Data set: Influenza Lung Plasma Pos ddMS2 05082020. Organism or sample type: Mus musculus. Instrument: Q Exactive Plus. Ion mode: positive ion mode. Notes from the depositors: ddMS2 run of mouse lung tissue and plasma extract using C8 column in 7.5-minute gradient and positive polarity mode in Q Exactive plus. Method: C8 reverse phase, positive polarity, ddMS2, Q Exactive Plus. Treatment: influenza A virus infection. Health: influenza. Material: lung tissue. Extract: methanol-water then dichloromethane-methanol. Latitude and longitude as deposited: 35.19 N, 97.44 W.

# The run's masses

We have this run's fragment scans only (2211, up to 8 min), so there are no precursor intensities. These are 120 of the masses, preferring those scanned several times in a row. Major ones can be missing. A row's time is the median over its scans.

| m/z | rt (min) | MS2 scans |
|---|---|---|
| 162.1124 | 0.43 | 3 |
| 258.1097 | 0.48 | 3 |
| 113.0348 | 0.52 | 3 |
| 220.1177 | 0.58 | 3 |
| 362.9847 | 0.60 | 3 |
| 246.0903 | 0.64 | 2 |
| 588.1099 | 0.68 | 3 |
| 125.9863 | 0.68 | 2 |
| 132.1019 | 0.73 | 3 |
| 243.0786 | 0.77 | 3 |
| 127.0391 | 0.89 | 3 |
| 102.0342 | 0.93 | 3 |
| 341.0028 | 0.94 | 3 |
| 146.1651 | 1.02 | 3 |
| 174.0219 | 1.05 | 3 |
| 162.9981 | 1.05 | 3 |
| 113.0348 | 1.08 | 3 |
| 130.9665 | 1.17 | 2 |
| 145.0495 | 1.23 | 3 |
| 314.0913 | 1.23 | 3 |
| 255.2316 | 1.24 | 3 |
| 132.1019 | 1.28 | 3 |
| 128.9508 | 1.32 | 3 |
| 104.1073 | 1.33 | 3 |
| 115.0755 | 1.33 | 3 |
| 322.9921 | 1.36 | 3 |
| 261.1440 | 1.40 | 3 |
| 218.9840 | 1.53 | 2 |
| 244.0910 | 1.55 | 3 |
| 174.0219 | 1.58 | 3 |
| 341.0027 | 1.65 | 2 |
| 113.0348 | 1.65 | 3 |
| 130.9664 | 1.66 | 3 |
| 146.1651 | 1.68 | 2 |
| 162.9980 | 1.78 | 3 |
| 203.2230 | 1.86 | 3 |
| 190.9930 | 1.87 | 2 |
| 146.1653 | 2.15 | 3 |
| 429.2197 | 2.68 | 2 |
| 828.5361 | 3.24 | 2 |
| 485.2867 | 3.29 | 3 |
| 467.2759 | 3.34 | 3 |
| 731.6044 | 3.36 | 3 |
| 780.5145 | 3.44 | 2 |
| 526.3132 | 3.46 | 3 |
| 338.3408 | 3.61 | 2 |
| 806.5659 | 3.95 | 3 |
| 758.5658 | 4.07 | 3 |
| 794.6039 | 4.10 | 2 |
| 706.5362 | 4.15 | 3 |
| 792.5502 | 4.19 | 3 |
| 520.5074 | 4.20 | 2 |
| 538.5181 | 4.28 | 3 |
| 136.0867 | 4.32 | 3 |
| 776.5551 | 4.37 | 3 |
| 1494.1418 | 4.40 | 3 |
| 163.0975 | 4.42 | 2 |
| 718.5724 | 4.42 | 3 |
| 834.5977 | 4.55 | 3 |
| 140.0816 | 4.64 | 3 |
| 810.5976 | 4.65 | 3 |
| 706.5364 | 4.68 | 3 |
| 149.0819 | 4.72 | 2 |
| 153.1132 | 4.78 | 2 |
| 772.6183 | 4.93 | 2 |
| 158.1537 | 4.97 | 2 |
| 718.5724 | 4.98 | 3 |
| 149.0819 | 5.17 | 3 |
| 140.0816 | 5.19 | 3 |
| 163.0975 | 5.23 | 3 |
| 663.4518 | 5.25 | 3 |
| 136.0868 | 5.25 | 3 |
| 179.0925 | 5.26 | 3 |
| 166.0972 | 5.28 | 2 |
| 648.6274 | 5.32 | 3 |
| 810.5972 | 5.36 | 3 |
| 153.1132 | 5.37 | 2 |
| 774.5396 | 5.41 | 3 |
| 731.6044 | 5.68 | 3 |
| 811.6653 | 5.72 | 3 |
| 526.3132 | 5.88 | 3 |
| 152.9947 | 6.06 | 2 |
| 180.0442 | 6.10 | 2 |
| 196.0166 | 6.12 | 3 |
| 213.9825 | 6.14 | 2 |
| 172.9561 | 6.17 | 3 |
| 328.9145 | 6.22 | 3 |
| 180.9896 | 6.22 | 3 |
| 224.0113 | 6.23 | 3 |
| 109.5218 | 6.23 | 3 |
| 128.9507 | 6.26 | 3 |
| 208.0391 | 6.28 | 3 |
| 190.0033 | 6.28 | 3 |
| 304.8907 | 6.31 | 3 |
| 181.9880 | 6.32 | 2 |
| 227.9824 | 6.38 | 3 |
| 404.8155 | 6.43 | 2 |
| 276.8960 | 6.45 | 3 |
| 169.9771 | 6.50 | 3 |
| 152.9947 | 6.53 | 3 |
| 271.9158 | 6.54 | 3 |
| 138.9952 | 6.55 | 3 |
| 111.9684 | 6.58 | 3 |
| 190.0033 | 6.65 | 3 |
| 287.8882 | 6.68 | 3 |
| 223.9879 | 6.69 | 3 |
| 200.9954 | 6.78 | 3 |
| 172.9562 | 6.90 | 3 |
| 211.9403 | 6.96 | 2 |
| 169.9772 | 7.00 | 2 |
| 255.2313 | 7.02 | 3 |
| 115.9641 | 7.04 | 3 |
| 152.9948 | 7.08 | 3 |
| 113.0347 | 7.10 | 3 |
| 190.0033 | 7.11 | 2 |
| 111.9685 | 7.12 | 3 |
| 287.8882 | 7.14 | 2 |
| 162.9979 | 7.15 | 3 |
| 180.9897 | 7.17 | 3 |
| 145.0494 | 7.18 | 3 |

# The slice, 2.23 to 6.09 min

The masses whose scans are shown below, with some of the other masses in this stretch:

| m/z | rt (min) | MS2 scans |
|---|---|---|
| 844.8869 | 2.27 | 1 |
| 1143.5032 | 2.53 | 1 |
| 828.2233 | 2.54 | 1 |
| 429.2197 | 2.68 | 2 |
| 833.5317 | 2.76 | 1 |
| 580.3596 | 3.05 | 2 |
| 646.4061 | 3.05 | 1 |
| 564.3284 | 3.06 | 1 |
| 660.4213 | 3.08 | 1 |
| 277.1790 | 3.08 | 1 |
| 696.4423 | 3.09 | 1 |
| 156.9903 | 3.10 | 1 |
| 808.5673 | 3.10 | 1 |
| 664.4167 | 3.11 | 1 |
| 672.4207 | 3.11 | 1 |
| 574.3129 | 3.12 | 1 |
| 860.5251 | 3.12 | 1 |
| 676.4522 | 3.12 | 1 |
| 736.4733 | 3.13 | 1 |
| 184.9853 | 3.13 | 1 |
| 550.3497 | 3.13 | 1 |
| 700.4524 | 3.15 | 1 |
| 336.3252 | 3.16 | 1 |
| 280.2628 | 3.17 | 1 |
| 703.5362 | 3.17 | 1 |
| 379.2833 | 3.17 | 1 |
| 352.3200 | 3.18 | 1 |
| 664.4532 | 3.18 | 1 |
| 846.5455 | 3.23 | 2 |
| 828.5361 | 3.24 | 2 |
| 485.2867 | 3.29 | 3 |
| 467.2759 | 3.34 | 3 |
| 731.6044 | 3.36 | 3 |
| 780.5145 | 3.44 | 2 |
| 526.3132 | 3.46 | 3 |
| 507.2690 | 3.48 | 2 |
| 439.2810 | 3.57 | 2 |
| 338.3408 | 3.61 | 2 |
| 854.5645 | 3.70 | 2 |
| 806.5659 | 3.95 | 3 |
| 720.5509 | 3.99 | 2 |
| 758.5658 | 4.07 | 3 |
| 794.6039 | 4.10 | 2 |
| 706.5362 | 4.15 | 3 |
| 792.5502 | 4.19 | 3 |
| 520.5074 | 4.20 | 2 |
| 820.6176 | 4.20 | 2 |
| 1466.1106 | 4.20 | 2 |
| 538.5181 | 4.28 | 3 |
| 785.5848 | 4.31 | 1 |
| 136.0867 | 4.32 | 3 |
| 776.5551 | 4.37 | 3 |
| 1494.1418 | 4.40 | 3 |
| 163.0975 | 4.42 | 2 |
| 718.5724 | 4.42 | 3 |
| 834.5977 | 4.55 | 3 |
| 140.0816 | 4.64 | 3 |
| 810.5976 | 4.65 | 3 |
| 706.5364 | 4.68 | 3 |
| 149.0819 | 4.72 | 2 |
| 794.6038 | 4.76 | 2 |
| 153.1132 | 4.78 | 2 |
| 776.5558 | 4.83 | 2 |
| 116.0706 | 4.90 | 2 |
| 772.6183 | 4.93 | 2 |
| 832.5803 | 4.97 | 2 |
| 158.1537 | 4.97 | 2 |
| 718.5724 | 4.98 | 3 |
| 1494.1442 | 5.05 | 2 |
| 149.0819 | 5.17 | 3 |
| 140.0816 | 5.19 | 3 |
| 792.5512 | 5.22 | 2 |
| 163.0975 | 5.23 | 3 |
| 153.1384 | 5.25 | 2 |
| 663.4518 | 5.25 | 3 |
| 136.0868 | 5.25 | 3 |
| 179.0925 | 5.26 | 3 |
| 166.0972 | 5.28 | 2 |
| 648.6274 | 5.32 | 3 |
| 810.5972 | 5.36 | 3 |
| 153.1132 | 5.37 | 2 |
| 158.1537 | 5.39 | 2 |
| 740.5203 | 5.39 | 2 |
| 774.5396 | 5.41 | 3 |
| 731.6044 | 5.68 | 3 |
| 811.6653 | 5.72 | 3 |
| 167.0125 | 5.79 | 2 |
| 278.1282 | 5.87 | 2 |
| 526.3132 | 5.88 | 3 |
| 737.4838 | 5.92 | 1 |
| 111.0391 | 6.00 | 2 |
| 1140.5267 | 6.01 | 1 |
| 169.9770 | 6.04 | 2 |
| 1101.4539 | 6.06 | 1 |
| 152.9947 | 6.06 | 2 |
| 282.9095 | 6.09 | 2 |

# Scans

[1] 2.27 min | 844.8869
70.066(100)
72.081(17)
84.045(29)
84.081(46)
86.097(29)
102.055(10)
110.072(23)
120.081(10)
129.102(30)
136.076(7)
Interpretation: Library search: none. No formula scored well. By mass alone: 120.081 C8H10N+, 110.072 C5H8N3+, 102.055 C4H8NO2+, 86.097 C5H12N+, 84.081 C5H10N+, 84.045 C4H6NO+, 72.081 C4H10N+, 70.066 C4H8N+. Often a marker: 110.072 (histidine immonium), 86.097 (leucine or isoleucine immonium), 84.081 (lysine or pipecolate immonium); isomers are possible.

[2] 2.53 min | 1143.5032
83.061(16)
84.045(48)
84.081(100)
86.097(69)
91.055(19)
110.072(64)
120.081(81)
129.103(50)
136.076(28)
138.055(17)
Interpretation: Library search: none. No formula scored well. By mass alone: 120.081 C8H10N+, 110.072 C5H8N3+, 91.055 C7H7+, 86.097 C5H12N+, 84.081 C5H10N+, 84.045 C4H6NO+, 83.061 C4H7N2+. Often a marker: 120.081 (phenylalanine immonium), 110.072 (histidine immonium), 91.055 (benzyl or tropylium); isomers are possible.

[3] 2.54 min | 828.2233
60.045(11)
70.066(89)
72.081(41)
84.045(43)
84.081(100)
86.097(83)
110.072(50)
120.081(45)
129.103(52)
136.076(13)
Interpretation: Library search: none. No formula scored well. By mass alone: 120.081 C8H10N+, 110.072 C5H8N3+, 86.097 C5H12N+, 84.081 C5H10N+, 84.045 C4H6NO+, 72.081 C4H10N+, 70.066 C4H8N+, 60.045 C2H6NO+. Often a marker: 120.081 (phenylalanine immonium), 110.072 (histidine immonium), 84.081 (lysine or pipecolate immonium); isomers are possible.

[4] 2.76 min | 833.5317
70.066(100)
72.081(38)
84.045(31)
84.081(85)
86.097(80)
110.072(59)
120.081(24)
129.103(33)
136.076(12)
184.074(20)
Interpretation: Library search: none. No formula scored well. By mass alone: 120.081 C8H10N+, 110.072 C5H8N3+, 86.097 C5H12N+, 84.081 C5H10N+, 84.045 C4H6NO+, 72.081 C4H10N+, 70.066 C4H8N+. Often a marker: 120.081 (phenylalanine immonium), 110.072 (histidine immonium), 84.081 (lysine or pipecolate immonium); isomers are possible.

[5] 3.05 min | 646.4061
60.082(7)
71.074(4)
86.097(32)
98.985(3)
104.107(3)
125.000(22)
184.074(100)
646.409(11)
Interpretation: Tentative composition C33H61NO9P+.
Assigned peaks:
646.409 precursor
184.074 C5H15NO4P+
125.000 C2H6O4P+
86.097 C5H12N+
60.082 C3H10N+

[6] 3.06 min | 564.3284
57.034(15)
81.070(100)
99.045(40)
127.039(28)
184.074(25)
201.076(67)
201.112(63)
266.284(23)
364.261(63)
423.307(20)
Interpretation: Tentative composition C27H51NO9P+. (p = 0.71).
Assigned peaks:
364.261 C18H39NO4P+
266.284 C18H36N+
201.112 C10H17O4+
201.076 C9H13O5+
184.074 C5H15NO4P+
127.039 C6H7O3+
99.045 C5H7O2+
81.070 C6H9+
57.034 C3H5O+

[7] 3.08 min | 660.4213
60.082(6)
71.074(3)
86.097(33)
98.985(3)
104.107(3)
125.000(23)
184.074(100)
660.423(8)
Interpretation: Tentatively the lipid PC 26:2;O2 (C34H64NO10P, [M+H-H2O]+). (p = 0.51).
Assigned peaks:
660.423 precursor
184.074 C5H15NO4P+
125.000 C2H6O4P+
86.097 C5H12N+
60.082 C3H10N+

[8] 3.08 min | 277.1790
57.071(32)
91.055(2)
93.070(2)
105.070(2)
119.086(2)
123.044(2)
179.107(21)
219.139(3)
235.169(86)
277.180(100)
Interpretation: Tentatively (2,6-ditert-butyl-4-formylphenyl) acetate, CC(=O)Oc1c(C(C)(C)C)cc(C=O)cc1C(C)(C)C or a related isomer (C17H24O3, [M+H]+). (p = 0.50).
Assigned peaks:
277.180 precursor
235.169 C15H23O2+ (C2H2O lost)
179.107 C11H15O2+ (C6H10O lost)
57.071 C4H9+
Candidates for C17H24O3 [M+H]+, with the chance of each:
(2,6-ditert-butyl-4-formylphenyl) acetate, CC(=O)Oc1c(C(C)(C)C)cc(C=O)cc1C(C)(C)C, p=21%
(2,4-ditert-butyl-6-formylphenyl) acetate, CC(=O)Oc1c(C=O)cc(C(C)(C)C)cc1C(C)(C)C, p=5%
(3,6-ditert-butyl-2-formylphenyl) acetate, CC(=O)Oc1c(C(C)(C)C)ccc(C(C)(C)C)c1C=O, p=3%
CC(=O)OC=C1C=C(C(C)(C)C)C(=O)C(C(C)(C)C)=C1, p=3%
not listed, p=68%

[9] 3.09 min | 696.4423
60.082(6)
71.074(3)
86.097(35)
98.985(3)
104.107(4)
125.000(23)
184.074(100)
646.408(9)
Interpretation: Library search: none. Formula candidates: C34H67NO11P+, score 0.68; C39H63NNaO8+, score 0.20. The first would be C34H66NO11P as [M+H]+. Under C34H67NO11P+: assigned product ions: 646.408 C33H61NO9P+, 184.074 C5H15NO4P+, 125.000 C2H6O4P+, 86.097 C5H12N+, 60.082 C3H10N+.

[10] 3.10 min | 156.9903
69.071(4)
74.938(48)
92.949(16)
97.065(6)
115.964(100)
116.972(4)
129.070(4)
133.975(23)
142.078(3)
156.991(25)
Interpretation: Reads as inorganic or metal-containing ion. (p = 0.80)

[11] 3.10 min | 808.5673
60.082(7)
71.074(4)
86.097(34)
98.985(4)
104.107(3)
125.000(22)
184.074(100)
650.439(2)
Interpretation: Tentatively CCCCCCCCCCCCCCCC(=O)OCC(COP(=O)([O-])OCC[N+](C)(C)C)OC(=O)CCCCCCCC1OOC(CCCCCCCC)O1 or a related isomer (C42H82NO11P, [M+H]+). (p = 0.53).
Assigned peaks:
184.074 C5H15NO4P+
125.000 C2H6O4P+
86.097 C5H12N+
60.082 C3H10N+
Candidates for C42H82NO11P [M+H]+, with the chance of each:
CCCCCCCCCCCCCCCC(=O)OCC(COP(=O)([O-])OCC[N+](C)(C)C)OC(=O)CCCCCCCC1OOC(CCCCCCCC)O1, p=33%
not listed, p=67%

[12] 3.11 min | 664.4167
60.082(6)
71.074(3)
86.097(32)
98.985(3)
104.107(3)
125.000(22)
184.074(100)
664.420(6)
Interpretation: Tentative composition C33H63NO10P+.
Assigned peaks:
664.420 precursor
184.074 C5H15NO4P+
125.000 C2H6O4P+
86.097 C5H12N+
60.082 C3H10N+

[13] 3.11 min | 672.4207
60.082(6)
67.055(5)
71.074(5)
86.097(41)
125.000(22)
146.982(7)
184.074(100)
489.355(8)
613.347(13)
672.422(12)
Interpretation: Tentative composition C33H64NNaO9P+. (p = 0.63).
Assigned peaks:
672.422 precursor
613.347 C30H55NaO9P+ (C3H9N lost)
489.355 C28H50NaO5+ (C5H14NO4P lost)
146.982 C2H5NaO4P+
86.097 C5H12N+
67.055 C5H7+
60.082 C3H10N+

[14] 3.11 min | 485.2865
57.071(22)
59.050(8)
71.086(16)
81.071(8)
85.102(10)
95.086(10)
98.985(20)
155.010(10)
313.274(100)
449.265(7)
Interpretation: Tentatively the lipid LPG 16:0 (C22H45O9P, [M+H]+). (p = 0.56).
Assigned peaks:
313.274 C19H37O3+ (C3H9O6P lost)
155.010 C3H8O5P+
98.985 H4O4P+
95.086 C7H11+
85.102 C6H13+
81.071 C6H9+
71.086 C5H11+
59.050 C3H7O+
57.071 C4H9+

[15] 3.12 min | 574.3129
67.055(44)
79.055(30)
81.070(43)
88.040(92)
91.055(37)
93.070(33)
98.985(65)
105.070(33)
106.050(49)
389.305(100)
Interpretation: Tentatively the lipid LPS 22:4 (C28H48NO9P, [M+H]+). (p = 0.68).
Assigned peaks:
389.305 C25H41O3+ (C3H8NO6P lost)
106.050 C3H8NO3+
105.070 C8H9+
98.985 H4O4P+
93.070 C7H9+
91.055 C7H7+
88.040 C3H6NO2+
81.070 C6H9+
79.055 C6H7+
67.055 C5H7+

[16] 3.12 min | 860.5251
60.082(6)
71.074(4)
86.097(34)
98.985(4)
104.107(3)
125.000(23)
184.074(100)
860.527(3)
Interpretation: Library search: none. No formula scored well. By mass alone: 86.097 C5H12N+, 60.082 C3H10N+.

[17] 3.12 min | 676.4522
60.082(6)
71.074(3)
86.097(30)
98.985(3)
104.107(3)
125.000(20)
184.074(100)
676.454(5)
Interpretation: Tentative composition C35H67NO9P+.
Assigned peaks:
676.454 precursor
184.074 C5H15NO4P+
125.000 C2H6O4P+
86.097 C5H12N+
60.082 C3H10N+

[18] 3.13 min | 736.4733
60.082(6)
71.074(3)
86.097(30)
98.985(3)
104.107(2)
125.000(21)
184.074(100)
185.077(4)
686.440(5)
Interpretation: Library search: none. No formula scored well. By mass alone: 86.097 C5H12N+, 60.082 C3H10N+.

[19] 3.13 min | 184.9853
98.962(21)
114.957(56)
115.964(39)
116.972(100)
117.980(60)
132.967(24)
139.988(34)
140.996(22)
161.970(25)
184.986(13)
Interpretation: Reads as inorganic or metal-containing ion. (p = 0.80)

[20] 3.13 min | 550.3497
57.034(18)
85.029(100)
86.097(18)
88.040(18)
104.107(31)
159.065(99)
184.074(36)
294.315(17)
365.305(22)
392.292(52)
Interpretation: Tentative composition C27H53NO8P+. (p = 0.69).
Assigned peaks:
392.292 C20H43NO4P+ (C7H10O4 lost)
365.305 C23H41O3+ (C4H12NO5P lost)
294.315 C20H40N+
184.074 C5H15NO4P+
159.065 C7H11O4+
104.107 C5H14NO+
88.040 C3H6NO2+
86.097 C5H12N+
85.029 C4H5O2+
57.034 C3H5O+

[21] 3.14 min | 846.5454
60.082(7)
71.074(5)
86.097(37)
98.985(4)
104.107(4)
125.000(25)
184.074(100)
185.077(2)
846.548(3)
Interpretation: Tentatively the lipid PC 36:4;O4 (C44H80NO12P, [M+H]+). (p = 0.51).
Assigned peaks:
846.548 precursor
184.074 C5H15NO4P+
125.000 C2H6O4P+
104.107 C5H14NO+
98.985 H4O4P+
86.097 C5H12N+
60.082 C3H10N+

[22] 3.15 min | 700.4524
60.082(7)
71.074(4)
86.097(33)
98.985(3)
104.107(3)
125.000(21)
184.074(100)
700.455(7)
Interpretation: Tentative composition C35H68NNaO9P+. A better scan would help confirm this. (p = 0.71).
Assigned peaks:
700.455 precursor
86.097 C5H12N+
60.082 C3H10N+

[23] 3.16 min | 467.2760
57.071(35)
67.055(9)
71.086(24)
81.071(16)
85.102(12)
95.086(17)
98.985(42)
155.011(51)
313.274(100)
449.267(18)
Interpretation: Comes out with scan 14, and together they fit one molecule, C22H45O9P, as [M+H]+ there and [M+H-H2O]+ here. That would make the ion C22H44O8P+.
Assigned peaks:
449.267 C22H42O7P+ (H2O lost)
313.274 C19H37O3+ (C3H7O5P lost)
155.011 C3H8O5P+
98.985 H4O4P+
95.086 C7H11+
85.102 C6H13+
81.071 C6H9+
71.086 C5H11+
67.055 C5H7+
57.071 C4H9+

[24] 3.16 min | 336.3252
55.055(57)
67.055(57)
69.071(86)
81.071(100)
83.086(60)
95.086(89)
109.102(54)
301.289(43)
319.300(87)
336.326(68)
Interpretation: Tentatively the lipid FA 22:2 amide (C22H41NO, [M+H]+). (p = 0.61).
Assigned peaks:
336.326 precursor
319.300 C22H39O+ (NH3 lost)
301.289 C22H37+ (H2O + NH3 lost)
109.102 C8H13+
95.086 C7H11+
83.086 C6H11+
81.071 C6H9+
69.071 C5H9+
67.055 C5H7+
55.055 C4H7+

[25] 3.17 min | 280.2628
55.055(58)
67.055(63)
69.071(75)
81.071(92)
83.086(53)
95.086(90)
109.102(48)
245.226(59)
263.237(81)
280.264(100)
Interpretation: Tentatively the lipid FA 18:2 amide (C18H33NO, [M+H]+). (p = 0.66).
Assigned peaks:
280.264 precursor
263.237 C18H31O+ (NH3 lost)
245.226 C18H29+ (H2O + NH3 lost)
109.102 C8H13+ (C10H21NO lost)
95.086 C7H11+ (C11H23NO lost)
83.086 C6H11+ (C12H23NO lost)
81.071 C6H9+ (C12H25NO lost)
69.071 C5H9+
67.055 C5H7+
55.055 C4H7+

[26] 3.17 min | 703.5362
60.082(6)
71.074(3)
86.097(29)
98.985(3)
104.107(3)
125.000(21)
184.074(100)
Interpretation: Tentatively the lipid SM 33:2;O3 (C38H75N2O7P, [M+H]+). (p = 0.63).
Assigned peaks:
184.074 C5H15NO4P+
125.000 C2H6O4P+
86.097 C5H12N+
60.082 C3H10N+

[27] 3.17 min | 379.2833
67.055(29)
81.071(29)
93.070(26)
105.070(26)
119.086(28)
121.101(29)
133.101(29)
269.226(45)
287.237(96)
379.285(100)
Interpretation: Tentatively the lipid MG 20:4 (C23H38O4, [M+H]+). (p = 0.61).
Assigned peaks:
379.285 precursor
287.237 C20H31O+ (C3H8O3 lost)
269.226 C20H29+
133.101 C10H13+
121.101 C9H13+
119.086 C9H11+
105.070 C8H9+
93.070 C7H9+
81.071 C6H9+
67.055 C5H7+

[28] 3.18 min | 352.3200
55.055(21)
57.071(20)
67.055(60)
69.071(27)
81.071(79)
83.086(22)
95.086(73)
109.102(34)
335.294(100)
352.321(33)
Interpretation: Tentatively the lipid FA 22:3 (C22H38O2, [M+NH4]+). (p = 0.50).
Assigned peaks:
352.321 precursor
335.294 C22H39O2+ (NH3 lost)
109.102 C8H13+
95.086 C7H11+
83.086 C6H11+
81.071 C6H9+
69.071 C5H9+
67.055 C5H7+
57.071 C4H9+
55.055 C4H7+

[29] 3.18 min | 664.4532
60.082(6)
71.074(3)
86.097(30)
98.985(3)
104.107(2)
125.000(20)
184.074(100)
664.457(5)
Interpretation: Likely the lipid PC 26:1;O (C34H66NO9P, [M+H]+). (p = 0.78).
Assigned peaks:
664.457 precursor
184.074 C5H15NO4P+
125.000 C2H6O4P+
86.097 C5H12N+
60.082 C3H10N+

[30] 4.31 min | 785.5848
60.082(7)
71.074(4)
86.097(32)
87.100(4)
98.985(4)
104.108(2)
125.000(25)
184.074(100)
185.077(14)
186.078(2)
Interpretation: Tentative composition C42H84NNaO8P+. The selected precursor is its M+1 isotope peak. (p = 0.90)

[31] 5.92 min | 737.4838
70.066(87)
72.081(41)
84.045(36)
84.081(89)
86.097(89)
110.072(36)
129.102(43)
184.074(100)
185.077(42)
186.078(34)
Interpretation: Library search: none. No formula scored well. By mass alone: 110.072 C5H8N3+, 86.097 C5H12N+, 84.081 C5H10N+, 84.045 C4H6NO+, 72.081 C4H10N+, 70.066 C4H8N+. Often a marker: 110.072 (histidine immonium), 84.081 (lysine or pipecolate immonium), 84.045 (glutamate or glutamine fragment); isomers are possible.

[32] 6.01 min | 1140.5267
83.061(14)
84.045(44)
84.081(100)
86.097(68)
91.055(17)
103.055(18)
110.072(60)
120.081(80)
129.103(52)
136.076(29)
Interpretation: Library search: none. No formula scored well. By mass alone: 120.081 C8H10N+, 110.072 C5H8N3+, 103.055 C8H7+, 91.055 C7H7+, 86.097 C5H12N+, 84.081 C5H10N+, 84.045 C4H6NO+, 83.061 C4H7N2+. Often a marker: 120.081 (phenylalanine immonium), 110.072 (histidine immonium), 91.055 (benzyl or tropylium); isomers are possible.

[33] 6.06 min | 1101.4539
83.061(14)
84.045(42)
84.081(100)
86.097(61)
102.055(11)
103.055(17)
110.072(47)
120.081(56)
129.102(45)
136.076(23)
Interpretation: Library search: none. No formula scored well. By mass alone: 120.081 C8H10N+, 110.072 C5H8N3+, 103.055 C8H7+, 102.055 C4H8NO2+, 86.097 C5H12N+, 84.081 C5H10N+, 84.045 C4H6NO+, 83.061 C4H7N2+. Often a marker: 120.081 (phenylalanine immonium), 110.072 (histidine immonium), 86.097 (leucine or isoleucine immonium); isomers are possible.

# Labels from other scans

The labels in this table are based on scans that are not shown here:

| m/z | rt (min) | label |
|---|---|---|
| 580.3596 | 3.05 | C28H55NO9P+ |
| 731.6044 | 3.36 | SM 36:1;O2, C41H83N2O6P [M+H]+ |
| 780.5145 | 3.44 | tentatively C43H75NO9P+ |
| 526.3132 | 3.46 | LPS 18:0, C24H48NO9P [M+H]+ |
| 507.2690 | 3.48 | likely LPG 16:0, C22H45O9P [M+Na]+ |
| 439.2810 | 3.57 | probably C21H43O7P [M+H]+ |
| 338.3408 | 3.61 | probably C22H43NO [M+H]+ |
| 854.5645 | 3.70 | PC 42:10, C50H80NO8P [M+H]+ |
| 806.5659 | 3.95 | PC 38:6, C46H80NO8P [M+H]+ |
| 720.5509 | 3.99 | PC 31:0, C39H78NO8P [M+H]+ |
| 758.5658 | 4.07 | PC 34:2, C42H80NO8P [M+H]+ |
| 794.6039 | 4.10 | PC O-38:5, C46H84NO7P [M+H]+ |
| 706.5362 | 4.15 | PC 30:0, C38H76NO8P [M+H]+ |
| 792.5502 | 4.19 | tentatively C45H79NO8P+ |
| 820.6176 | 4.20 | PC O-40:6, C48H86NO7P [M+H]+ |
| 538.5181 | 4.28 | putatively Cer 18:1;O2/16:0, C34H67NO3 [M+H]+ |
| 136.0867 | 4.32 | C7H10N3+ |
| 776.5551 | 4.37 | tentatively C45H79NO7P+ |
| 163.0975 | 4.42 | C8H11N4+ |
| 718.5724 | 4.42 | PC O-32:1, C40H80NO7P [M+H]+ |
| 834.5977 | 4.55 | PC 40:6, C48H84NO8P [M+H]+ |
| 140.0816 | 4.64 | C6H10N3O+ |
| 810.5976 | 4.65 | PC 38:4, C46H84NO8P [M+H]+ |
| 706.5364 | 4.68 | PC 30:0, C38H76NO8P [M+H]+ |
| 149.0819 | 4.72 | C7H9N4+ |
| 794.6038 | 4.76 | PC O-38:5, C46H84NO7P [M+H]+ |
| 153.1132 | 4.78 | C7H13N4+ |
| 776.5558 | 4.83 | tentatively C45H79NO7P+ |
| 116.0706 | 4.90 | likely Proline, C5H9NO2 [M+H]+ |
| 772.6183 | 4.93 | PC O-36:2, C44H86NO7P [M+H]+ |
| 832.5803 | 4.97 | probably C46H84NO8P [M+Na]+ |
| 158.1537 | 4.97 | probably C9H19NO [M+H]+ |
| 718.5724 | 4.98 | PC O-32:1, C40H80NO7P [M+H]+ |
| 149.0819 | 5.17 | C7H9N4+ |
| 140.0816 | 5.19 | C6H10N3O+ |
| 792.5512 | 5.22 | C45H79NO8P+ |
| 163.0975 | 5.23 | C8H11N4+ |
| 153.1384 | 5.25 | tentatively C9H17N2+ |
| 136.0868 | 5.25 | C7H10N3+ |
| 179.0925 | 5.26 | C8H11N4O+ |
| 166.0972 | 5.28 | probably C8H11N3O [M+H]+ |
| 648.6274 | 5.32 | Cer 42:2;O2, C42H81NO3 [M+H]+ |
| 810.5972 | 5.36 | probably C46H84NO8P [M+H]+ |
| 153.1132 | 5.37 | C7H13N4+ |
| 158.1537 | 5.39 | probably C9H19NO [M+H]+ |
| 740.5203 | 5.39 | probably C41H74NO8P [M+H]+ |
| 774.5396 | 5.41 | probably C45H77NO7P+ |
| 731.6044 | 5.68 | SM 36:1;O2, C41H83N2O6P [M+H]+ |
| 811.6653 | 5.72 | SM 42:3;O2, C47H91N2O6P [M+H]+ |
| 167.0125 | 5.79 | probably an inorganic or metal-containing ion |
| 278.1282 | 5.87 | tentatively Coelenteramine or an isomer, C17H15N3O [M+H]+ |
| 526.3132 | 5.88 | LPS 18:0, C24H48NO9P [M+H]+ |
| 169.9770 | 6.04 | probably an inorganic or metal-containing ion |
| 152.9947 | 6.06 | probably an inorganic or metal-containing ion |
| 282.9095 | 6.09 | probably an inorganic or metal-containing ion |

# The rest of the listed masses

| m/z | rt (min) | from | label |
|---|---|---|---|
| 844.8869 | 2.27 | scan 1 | unknown |
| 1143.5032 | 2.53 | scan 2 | unknown |
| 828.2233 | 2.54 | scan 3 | unknown |
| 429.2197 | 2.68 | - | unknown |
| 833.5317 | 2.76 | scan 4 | unknown |
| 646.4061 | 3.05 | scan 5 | tentatively C33H61NO9P+ |
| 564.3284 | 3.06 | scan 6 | tentatively C27H51NO9P+ |
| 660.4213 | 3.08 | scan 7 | tentatively PC 26:2;O2, C34H64NO10P [M+H-H2O]+ |
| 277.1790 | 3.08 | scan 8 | tentatively (2,6-ditert-butyl-4-formylphenyl) acetate or an isomer, C17H24O3 [M+H]+, usually a lab contaminant |
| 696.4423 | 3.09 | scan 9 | unknown |
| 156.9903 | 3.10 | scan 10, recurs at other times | probably an inorganic or metal-containing ion (perhaps background, or a peak's tail) |
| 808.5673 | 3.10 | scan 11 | tentatively CCCCCCCCCCCCCCCC(=O)OCC(COP(=O)([O-])OCC[N+](C)(C)C)OC(=O)CCCCCCCC1OOC(CCCCCCCC)O1 or an isomer, C42H82NO11P [M+H]+ |
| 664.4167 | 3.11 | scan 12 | tentatively C33H63NO10P+ |
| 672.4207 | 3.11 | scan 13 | tentatively C33H64NNaO9P+ |
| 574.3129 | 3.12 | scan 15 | tentatively LPS 22:4, C28H48NO9P [M+H]+ |
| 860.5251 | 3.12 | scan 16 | unknown |
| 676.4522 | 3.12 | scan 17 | tentatively C35H67NO9P+ |
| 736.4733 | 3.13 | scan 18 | unknown |
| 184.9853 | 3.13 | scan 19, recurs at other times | probably an inorganic or metal-containing ion (perhaps background, or a peak's tail) |
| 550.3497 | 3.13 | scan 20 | tentatively C27H53NO8P+ |
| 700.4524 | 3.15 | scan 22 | tentatively C35H68NNaO9P+ |
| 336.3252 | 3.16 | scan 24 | tentatively FA 22:2 amide, C22H41NO [M+H]+, usually a lab contaminant |
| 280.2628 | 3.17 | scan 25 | tentatively FA 18:2 amide, C18H33NO [M+H]+ |
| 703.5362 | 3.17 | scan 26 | tentatively SM 33:2;O3, C38H75N2O7P [M+H]+ |
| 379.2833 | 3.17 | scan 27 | tentatively MG 20:4, C23H38O4 [M+H]+ |
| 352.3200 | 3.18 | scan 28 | tentatively FA 22:3, C22H38O2 [M+NH4]+ |
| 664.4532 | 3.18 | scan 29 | likely PC 26:1;O, C34H66NO9P [M+H]+ |
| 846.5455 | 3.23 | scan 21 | tentatively PC 36:4;O4, C44H80NO12P [M+H]+ |
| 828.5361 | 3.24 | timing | probably [M+H-H2O]+ of the molecule that gives 846.5455 (tentatively PC 36:4;O4) |
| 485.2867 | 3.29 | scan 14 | tentatively LPG 16:0, C22H45O9P [M+H]+ |
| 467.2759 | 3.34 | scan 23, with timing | probably [M+H-H2O]+ of the molecule that gives 485.2867 (tentatively LPG 16:0) |
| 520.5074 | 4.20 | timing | probably [M+H-H2O]+ of the molecule that gives 538.5181 (putatively Cer 18:1;O2/16:0) |
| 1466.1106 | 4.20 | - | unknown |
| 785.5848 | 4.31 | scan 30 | perhaps an isotope peak of C42H84NNaO8P+ |
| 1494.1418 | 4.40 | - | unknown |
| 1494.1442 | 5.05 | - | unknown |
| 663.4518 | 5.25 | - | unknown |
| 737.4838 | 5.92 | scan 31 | unknown |
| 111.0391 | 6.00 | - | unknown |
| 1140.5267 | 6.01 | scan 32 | unknown |
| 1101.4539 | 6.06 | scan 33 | unknown |

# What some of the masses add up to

- At 3.23 min, 2 masses probably come from one molecule, tentatively PC 36:4;O4 (C44H80NO12P): 846.5455 [M+H]+ and 828.5361 [M+H-H2O]+.
- At 3.29 min, 2 masses probably come from one molecule, tentatively LPG 16:0 (C22H45O9P): 485.2867 [M+H]+ and 467.2759 [M+H-H2O]+.
- At 4.28 min, 2 masses probably come from one molecule, putatively Cer 18:1;O2/16:0 (C34H67NO3): 538.5181 [M+H]+ and 520.5074 [M+H-H2O]+.